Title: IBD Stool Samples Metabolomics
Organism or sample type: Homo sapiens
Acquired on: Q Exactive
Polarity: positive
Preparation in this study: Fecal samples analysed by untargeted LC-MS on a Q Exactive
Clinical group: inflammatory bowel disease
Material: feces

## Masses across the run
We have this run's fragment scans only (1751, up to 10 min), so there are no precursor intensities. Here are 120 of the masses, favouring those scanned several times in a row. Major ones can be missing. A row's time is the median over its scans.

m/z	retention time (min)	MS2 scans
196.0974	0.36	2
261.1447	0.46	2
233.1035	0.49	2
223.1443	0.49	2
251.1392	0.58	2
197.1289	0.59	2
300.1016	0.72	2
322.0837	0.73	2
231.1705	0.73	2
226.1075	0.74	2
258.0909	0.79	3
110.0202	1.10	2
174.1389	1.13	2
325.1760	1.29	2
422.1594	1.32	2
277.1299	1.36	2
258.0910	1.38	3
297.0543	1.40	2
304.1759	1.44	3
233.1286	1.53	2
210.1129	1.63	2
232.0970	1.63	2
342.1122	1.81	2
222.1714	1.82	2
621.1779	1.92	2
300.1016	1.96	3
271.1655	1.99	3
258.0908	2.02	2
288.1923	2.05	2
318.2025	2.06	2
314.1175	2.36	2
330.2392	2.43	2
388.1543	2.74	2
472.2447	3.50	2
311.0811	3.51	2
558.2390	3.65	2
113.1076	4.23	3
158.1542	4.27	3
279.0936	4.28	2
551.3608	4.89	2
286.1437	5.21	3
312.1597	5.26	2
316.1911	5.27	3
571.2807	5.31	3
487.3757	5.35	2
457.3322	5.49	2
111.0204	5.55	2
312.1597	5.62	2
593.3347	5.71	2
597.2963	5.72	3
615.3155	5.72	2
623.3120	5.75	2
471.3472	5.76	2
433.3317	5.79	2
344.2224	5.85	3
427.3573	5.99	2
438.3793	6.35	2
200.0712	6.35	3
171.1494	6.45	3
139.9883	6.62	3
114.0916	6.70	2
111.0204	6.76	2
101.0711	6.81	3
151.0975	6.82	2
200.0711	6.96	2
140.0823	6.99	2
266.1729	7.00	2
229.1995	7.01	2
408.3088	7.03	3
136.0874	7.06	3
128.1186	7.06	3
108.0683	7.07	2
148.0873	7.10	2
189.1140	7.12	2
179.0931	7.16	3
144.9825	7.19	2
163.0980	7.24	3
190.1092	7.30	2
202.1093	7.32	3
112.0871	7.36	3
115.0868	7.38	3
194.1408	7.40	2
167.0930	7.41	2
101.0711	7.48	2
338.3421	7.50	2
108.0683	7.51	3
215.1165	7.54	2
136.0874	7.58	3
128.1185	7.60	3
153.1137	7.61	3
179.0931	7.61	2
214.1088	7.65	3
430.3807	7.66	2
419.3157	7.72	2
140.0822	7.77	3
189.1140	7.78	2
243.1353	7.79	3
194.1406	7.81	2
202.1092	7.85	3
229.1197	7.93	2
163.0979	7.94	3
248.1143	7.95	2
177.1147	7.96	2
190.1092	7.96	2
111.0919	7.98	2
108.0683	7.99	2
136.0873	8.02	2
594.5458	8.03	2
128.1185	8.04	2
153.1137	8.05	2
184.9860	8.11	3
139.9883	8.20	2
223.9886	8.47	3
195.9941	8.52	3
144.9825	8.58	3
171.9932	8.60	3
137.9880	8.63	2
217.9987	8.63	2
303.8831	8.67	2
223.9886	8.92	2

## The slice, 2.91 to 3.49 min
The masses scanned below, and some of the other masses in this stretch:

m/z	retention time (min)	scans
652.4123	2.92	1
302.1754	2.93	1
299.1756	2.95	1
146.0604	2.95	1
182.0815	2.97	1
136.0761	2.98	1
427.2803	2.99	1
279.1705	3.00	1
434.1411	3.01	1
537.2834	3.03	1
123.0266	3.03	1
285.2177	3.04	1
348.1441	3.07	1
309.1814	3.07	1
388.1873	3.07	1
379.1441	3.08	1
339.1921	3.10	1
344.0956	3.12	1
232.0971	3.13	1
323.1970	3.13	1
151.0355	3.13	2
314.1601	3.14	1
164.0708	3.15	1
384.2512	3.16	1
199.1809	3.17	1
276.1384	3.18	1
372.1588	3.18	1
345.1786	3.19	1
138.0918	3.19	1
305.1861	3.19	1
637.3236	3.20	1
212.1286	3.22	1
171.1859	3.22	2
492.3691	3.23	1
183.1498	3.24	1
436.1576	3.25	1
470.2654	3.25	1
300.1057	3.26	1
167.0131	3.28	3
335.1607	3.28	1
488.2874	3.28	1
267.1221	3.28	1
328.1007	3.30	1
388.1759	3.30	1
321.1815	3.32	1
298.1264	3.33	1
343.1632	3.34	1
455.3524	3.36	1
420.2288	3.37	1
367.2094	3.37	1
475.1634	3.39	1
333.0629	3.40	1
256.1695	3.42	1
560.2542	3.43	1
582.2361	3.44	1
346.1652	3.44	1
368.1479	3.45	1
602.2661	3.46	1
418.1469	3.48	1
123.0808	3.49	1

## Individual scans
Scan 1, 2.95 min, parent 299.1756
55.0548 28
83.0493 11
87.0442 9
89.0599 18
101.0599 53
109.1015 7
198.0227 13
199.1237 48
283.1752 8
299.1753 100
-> Ion formula probably C18H23N2O2+. This ion alone may not settle the call. Confidence 0.64.
Fragment ions:
  299.1753 C18H23N2O2+ (precursor)
  199.1237 C13H15N2+
  109.1015 C8H13+
  101.0599 C5H9O2+
  87.0442 C4H7O2+
  83.0493 C5H7O+
  55.0548 C4H7+

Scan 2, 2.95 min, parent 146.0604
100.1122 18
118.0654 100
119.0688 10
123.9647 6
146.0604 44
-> Composition C9H8NO+; not identified further. Confidence 1.00. Likely class: Indoles and derivatives.
Fragment ions:
  146.0604 C9H8NO+ (precursor)
  118.0654 C8H8N+ loss of CO

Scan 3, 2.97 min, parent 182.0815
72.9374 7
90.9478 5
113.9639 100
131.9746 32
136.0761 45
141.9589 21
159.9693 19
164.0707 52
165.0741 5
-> Ion formula probably C9H12NO3+. Much of the strong signal is not assigned to this ion.

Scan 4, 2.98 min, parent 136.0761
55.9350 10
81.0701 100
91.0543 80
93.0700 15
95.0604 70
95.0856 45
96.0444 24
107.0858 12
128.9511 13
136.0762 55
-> Composition C8H10NO+; not identified further. Confidence 0.97.
Fragment ions:
  136.0762 C8H10NO+ (precursor)
  96.0444 C5H6NO+ loss of C3H4
  93.0700 C7H9+ loss of HNCO
  91.0543 C7H7+ loss of CH3NO
  81.0701 C6H9+ loss of C2HNO

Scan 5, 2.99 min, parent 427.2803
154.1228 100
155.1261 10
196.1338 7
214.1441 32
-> Composition C22H39N2O6+; not identified further. Confidence 0.99.
Fragment ions:
  214.1441 C11H20NO3+
  196.1338 C11H18NO2+
  154.1228 C9H16NO+

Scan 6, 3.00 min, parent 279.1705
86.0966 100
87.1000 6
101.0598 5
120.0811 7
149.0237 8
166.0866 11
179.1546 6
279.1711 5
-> Likely formula C15H22N2O3 ([M+H]+, ion C15H23N2O3+). Confidence 0.96. Likely class: Carboxylic acids and derivatives.
Chance of each structure for C15H22N2O3 [M+H]+:
  H-Leu-Phe-OH, CC(C)CC(N)C(=O)NC(Cc1ccccc1)C(=O)O (9%)
  H-Ile-Phe, CCC(C)C(N)C(=O)NC(Cc1ccccc1)C(=O)O (9%)
  something else (82%)
Fragment ions:
  279.1711 C15H23N2O3+ (precursor)
  179.1546 C11H19N2+
  166.0866 C9H12NO2+
  149.0237 C8H5O3+
  120.0811 C8H10N+
  101.0598 C5H9O2+
  86.0966 C5H12N+

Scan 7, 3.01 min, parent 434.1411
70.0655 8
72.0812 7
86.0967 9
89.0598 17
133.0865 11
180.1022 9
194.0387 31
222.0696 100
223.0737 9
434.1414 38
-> Ion formula probably C19H25NNaO9+. This ion alone may not settle the call.

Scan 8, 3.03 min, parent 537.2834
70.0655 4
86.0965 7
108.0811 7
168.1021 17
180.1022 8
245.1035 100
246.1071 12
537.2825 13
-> Fragments with one fitting formula: 108.0811 C7H10N+, 86.0965 C5H12N+. Formula: undetermined. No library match.

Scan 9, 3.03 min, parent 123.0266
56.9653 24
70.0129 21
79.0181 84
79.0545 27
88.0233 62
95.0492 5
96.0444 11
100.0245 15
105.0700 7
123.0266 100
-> Formula: undetermined. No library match.

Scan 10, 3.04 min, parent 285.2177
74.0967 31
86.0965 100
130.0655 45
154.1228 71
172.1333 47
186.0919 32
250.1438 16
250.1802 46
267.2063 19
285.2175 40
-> Likely formula C15H28N2O3 ([M+H]+, ion C15H29N2O3+). Confidence 0.94. Likely class: Carboxylic acids and derivatives.
Chance of each structure for C15H28N2O3 [M+H]+:
  CC(C)CC(N)C(=O)NCC1(CC(=O)O)CCCCC1 (32%)
  something else (68%)
Fragment ions:
  285.2175 C15H29N2O3+ (precursor)
  267.2063 C15H27N2O2+ loss of H2O
  250.1802 C15H24NO2+ loss of H2O + NH3
  172.1333 C9H18NO2+
  154.1228 C9H16NO+
  130.0655 C9H8N+
  86.0965 C5H12N+
  74.0967 C4H12N+

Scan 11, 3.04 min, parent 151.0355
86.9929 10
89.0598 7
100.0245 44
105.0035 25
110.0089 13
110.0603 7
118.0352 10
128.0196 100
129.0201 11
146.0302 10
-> Probably not a sample metabolite as such: magnesium adduct ion, MgC5H7N2O2+. Confidence 0.79.

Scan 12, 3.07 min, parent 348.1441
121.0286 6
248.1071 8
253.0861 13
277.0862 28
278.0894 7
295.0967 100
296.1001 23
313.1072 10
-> Likely formula C18H18O6 ([M+NH4]+, ion C18H22NO6+). Confidence 0.98.
Chance of each structure for C18H18O6 [M+NH4]+:
  O=C(O)CCc1ccc(Oc2cc(CCC(=O)O)ccc2O)cc1 (9%)
  O=C(O)CCc1ccc(O)c(-c2cc(CCC(=O)O)ccc2O)c1 (8%)
  O=C(O)CC(c1cccc(O)c1)C(CC(=O)O)c1cccc(O)c1 (in silico) (3%)
  something else (80%)
Fragment ions:
  313.1072 C18H17O5+ loss of H2O + NH3
  295.0967 C18H15O4+ loss of 2 H2O + NH3
  277.0862 C18H13O3+
  253.0861 C16H13O3+
  248.1071 C17H14NO+
  121.0286 C7H5O2+

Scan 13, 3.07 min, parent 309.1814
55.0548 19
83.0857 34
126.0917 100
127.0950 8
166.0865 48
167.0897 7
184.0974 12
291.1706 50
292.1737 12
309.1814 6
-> Ion formula probably C16H25N2O4+. Confidence 0.68. Likely class: Carboxylic acids and derivatives. A better scan would help confirm this.
Fragment ions:
  309.1814 C16H25N2O4+ (precursor)
  291.1706 C16H23N2O3+ loss of H2O
  184.0974 C9H14NO3+
  166.0865 C9H12NO2+
  126.0917 C7H12NO+
  83.0857 C6H11+
  55.0548 C4H7+

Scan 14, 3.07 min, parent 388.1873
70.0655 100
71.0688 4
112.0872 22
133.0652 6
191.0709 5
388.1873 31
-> C20H26N3O5+ fits the precursor's mass; [M+H]+ of C20H25N3O5. Structure not assigned.
Fragment ions:
  388.1873 C20H26N3O5+ (precursor)
  191.0709 C11H11O3+
  133.0652 C9H9O+
  112.0872 C5H10N3+
  70.0655 C4H8N+

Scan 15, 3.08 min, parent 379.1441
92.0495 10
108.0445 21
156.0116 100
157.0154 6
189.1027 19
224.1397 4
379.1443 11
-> Ion formula probably C17H23N4O4S+. Confidence 0.61. Likely class: Benzene and substituted derivatives.
Chance of each structure for C17H22N4O4S [M+H]+:
  Cc1cc(NS(=O)(=O)c2ccc(NC(=O)NC3CCCCC3)cc2)no1 (34%)
  something else (66%)
Fragment ions:
  379.1443 C17H23N4O4S+ (precursor)
  224.1397 C11H18N3O2+
  189.1027 C11H13N2O+
  156.0116 C6H6NO2S+
  108.0445 C6H6NO+
  92.0495 C6H6N+

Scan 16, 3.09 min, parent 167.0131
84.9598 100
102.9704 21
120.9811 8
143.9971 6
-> Likely inorganic or metal-containing ion. Confidence 0.80.

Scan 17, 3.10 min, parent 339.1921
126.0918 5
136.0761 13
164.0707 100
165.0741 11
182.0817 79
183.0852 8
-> Ion formula probably C17H27N2O5+. This ion alone may not settle the call. Confidence 0.66.
Fragment ions:
  182.0817 C9H12NO3+
  164.0707 C9H10NO2+
  136.0761 C8H10NO+
  126.0918 C7H12NO+

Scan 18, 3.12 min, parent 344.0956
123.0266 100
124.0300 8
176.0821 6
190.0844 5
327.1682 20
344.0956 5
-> Tentative formulas, best first: C18H18NO4S+ 0.30. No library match.

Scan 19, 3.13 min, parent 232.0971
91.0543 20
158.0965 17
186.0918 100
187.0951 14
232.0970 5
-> Likely formula C13H13NO3 ([M+H]+, ion C13H14NO3+). Confidence 0.89.
Fragment ions:
  232.0970 C13H14NO3+ (precursor)
  186.0918 C12H12NO+ loss of CH2O2
  158.0965 C11H12N+ loss of C2H2O3
  91.0543 C7H7+

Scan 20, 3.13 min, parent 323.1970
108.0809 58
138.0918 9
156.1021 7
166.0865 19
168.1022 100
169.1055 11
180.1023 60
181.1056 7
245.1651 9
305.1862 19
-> Ion formula probably C17H27N2O4+. Confidence 0.64.
Fragment ions:
  305.1862 C17H25N2O3+ loss of H2O
  245.1651 C15H21N2O+ loss of C2H6O3
  180.1023 C10H14NO2+
  168.1022 C9H14NO2+
  166.0865 C9H12NO2+
  156.1021 C8H14NO2+
  138.0918 C8H12NO+
  108.0809 C7H10N+

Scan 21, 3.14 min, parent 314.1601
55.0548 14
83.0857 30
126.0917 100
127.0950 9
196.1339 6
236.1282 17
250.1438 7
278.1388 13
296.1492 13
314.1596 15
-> Composition C15H24NO6+; not identified further. Confidence 0.97.
Fragment ions:
  314.1596 C15H24NO6+ (precursor)
  296.1492 C15H22NO5+ loss of H2O
  278.1388 C15H20NO4+ loss of 2 H2O
  250.1438 C14H20NO3+ loss of CH2O2 + H2O
  236.1282 C13H18NO3+ loss of C2H6O3
  196.1339 C11H18NO2+
  126.0917 C7H12NO+
  83.0857 C6H11+
  55.0548 C4H7+

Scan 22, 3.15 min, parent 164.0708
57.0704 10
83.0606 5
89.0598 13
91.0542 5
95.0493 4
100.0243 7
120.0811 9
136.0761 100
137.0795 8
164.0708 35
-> Composition C9H10NO2+; not identified further. Confidence 0.95.
Fragment ions:
  164.0708 C9H10NO2+ (precursor)
  136.0761 C8H10NO+ loss of CO
  120.0811 C8H10N+ loss of CO2
  95.0493 C6H7O+ loss of C3H3NO
  91.0542 C7H7+ loss of C2H3NO2

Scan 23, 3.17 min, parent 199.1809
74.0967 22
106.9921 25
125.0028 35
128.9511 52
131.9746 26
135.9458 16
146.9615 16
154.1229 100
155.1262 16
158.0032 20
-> Ion formula probably C11H23N2O+. The call may need more than this one scan. Much of the strong signal is not assigned to this ion.

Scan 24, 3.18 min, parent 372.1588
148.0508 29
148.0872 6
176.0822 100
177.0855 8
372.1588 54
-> Best structure, with high confidence: Trazodone, O=c1n(CCCN2CCN(c3cccc(Cl)c3)CC2)nc2ccccn12 (C19H22ClN5O, [M+H]+). Confidence 1.00. Likely class: Diazinanes.
Chance of each structure for C19H22ClN5O [M+H]+:
  Trazodone, O=c1n(CCCN2CCN(c3cccc(Cl)c3)CC2)nc2ccccn12 (100%)
  something else (0%)
Fragment ions:
  372.1588 C19H23ClN5O+ (precursor)
  176.0822 C9H10N3O+ (*CCCn1nc2ccccn2c1=O)
  148.0872 C8H10N3+
  148.0508 C7H6N3O+ (*Cn1nc2ccccn2c1=O)

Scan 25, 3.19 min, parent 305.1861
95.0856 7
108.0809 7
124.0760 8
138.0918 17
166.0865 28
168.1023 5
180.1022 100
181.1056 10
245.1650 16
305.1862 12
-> Composition C17H25N2O3+; not identified further. Confidence 0.98.
Fragment ions:
  305.1862 C17H25N2O3+ (precursor)
  245.1650 C15H21N2O+ loss of C2H4O2
  180.1022 C10H14NO2+
  168.1023 C9H14NO2+
  166.0865 C9H12NO2+
  138.0918 C8H12NO+
  124.0760 C7H10NO+
  108.0809 C7H10N+
  95.0856 C7H11+

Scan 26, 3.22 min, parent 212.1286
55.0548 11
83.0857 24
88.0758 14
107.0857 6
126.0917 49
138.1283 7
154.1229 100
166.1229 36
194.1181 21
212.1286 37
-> Composition C11H18NO3+; not identified further. Confidence 1.00.
Fragment ions:
  212.1286 C11H18NO3+ (precursor)
  194.1181 C11H16NO2+ loss of H2O
  166.1229 C10H16NO+ loss of CH2O2
  154.1229 C9H16NO+ loss of C2H2O2
  138.1283 C9H16N+ loss of C2H2O3
  126.0917 C7H12NO+ loss of C4H6O2
  107.0857 C8H11+
  88.0758 C4H10NO+
  83.0857 C6H11+
  55.0548 C4H7+

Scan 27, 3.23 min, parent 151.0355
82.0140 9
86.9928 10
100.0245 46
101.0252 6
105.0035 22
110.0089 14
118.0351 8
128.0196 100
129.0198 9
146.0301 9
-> Probably not a sample metabolite as such: magnesium adduct ion, MgC5H7N2O2+. Confidence 0.79.

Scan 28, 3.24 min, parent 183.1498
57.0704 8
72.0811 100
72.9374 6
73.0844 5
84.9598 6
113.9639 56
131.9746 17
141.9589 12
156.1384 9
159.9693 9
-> Likely formula C10H18N2O ([M+H]+, ion C10H19N2O+). Confidence 0.96.
Fragment ions:
  156.1384 C9H18NO+ loss of HCN
  72.0811 C4H10N+
  57.0704 C4H9+

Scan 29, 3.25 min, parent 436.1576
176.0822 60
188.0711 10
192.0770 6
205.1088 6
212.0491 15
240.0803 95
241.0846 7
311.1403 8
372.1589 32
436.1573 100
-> Tentative formulas, best first: C17H30N3O6S2+ 0.31. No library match.

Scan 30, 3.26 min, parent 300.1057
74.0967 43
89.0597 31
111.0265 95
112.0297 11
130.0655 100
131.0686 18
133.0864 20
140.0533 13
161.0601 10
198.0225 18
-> Fragments with one fitting formula: 133.0864 C6H13O3+, 130.0655 C9H8N+, 89.0597 C4H9O2+, 74.0967 C4H12N+. Commonly read as 133.0864 (polyethylene glycol unit), 130.0655 (indole methylene), 89.0597 (polyethylene glycol unit), though other structures fit. Formula: undetermined. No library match.

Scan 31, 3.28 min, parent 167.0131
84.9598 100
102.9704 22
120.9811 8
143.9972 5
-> Likely inorganic or metal-containing ion. Confidence 0.80.

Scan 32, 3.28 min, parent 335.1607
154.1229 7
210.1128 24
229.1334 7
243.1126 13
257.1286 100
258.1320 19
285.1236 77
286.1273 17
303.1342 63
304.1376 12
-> Likely formula C17H22N2O5 ([M+H]+, ion C17H23N2O5+). Confidence 0.98.
Fragment ions:
  303.1342 C16H19N2O4+ loss of CH4O
  285.1236 C16H17N2O3+
  257.1286 C15H17N2O2+ loss of C2H6O3
  243.1126 C14H15N2O2+ loss of C3H8O3
  229.1334 C14H17N2O+
  210.1128 C11H16NO3+
  154.1229 C9H16NO+

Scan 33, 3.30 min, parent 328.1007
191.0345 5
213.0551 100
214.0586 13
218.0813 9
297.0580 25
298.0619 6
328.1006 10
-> Neutral losses: CH5N to 297.0580. Tentative formulas, best first: C18H18NO3S+ 0.72. The first would be C18H17NO3S as [M+H]+. If C18H18NO3S+: assigned product ions: 297.0580 C17H13O3S+, 218.0813 C12H12NO3+, 213.0551 C13H9O3+. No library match.

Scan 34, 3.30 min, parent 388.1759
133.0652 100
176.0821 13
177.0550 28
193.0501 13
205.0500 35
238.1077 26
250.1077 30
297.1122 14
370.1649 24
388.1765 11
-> Ion formula probably C21H26NO6+. Confidence 0.79.
Fragment ions:
  388.1765 C21H26NO6+ (precursor)
  370.1649 C21H24NO5+ loss of H2O
  297.1122 C18H17O4+ loss of C3H9NO2
  250.1077 C13H16NO4+
  238.1077 C12H16NO4+
  205.0500 C11H9O4+
  193.0501 C10H9O4+
  177.0550 C10H9O3+
  133.0652 C9H9O+

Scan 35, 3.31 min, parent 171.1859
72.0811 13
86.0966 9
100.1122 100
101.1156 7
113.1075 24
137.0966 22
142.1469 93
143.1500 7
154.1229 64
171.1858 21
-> Likely formula C10H22N2 ([M+H]+, ion C10H23N2+). Confidence 0.86.
Chance of each structure for C10H22N2 [M+H]+:
  N,N,N',N'-tetraethylethene-1,2-diamine, CCN(C=CN(CC)CC)CC (17%)
  something else (83%)
Fragment ions:
  171.1858 C10H23N2+ (precursor)
  113.1075 C6H13N2+ loss of C4H10
  100.1122 C6H14N+ loss of C4H9N
  86.0966 C5H12N+ loss of C5H11N
  72.0811 C4H10N+ loss of C6H13N

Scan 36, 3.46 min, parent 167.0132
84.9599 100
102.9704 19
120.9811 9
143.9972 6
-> Likely inorganic or metal-containing ion. Confidence 0.80.

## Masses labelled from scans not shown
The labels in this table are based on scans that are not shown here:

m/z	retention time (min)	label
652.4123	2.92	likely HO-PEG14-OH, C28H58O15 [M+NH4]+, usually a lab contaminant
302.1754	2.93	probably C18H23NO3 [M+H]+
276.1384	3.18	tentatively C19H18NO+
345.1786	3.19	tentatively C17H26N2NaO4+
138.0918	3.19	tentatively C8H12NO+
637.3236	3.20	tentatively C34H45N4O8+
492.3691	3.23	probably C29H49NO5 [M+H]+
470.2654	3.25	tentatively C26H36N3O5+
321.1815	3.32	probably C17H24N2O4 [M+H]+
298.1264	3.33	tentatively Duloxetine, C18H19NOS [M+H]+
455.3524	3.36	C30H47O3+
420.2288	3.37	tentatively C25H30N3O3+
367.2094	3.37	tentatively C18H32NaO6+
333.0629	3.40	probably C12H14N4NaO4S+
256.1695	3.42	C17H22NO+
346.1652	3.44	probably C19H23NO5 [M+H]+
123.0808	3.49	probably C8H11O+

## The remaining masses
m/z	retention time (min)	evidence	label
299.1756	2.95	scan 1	tentatively C18H23N2O2+
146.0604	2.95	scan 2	C9H8NO+
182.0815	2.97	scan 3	tentatively C9H12NO3+ (the spectrum may be mixed)
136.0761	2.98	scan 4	C8H10NO+
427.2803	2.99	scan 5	C22H39N2O6+
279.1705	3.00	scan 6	probably C15H22N2O3 [M+H]+
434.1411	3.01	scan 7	tentatively C19H25NNaO9+
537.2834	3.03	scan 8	unknown
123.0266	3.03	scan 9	unknown
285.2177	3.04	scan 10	probably C15H28N2O3 [M+H]+
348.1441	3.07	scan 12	probably C18H18O6 [M+NH4]+
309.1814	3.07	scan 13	tentatively C16H25N2O4+
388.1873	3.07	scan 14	probably C20H25N3O5 [M+H]+
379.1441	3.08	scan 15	tentatively C17H23N4O4S+
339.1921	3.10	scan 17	tentatively C17H27N2O5+
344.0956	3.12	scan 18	unknown
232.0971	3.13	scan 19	probably C13H13NO3 [M+H]+
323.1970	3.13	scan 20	tentatively C17H27N2O4+
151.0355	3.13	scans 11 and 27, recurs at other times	probably a magnesium adduct ion (perhaps background, or a peak's tail)
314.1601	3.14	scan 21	C15H24NO6+
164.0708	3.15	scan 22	C9H10NO2+
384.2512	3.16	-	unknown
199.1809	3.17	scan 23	tentatively C11H23N2O+ (the spectrum may be mixed)
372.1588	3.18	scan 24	Trazodone, C19H22ClN5O [M+H]+
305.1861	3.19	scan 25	C17H25N2O3+
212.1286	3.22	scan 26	C11H18NO3+
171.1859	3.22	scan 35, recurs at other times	probably C10H22N2 [M+H]+ (perhaps background, or a peak's tail)
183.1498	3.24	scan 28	probably C10H18N2O [M+H]+
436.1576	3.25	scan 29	unknown
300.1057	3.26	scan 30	unknown
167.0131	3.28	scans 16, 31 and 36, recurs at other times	probably an inorganic or metal-containing ion (perhaps background, or a peak's tail)
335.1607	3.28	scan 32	probably C17H22N2O5 [M+H]+
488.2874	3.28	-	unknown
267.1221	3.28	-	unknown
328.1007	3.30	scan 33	unknown
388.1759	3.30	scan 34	tentatively C21H26NO6+
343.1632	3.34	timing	probably [M+Na]+ of the molecule that gives 321.1815 (C17H24N2O4)
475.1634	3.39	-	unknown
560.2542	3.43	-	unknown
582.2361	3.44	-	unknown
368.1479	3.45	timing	probably [M+Na]+ of the molecule that gives 346.1652 (C19H23NO5)
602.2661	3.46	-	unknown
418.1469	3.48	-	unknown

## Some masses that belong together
- At 3.32 min, 2 masses probably come from one molecule, C17H24N2O4: 321.1815 [M+H]+ and 343.1632 [M+Na]+.
- At 3.44 min, 2 masses probably come from one molecule, C19H23NO5: 346.1652 [M+H]+ and 368.1479 [M+Na]+.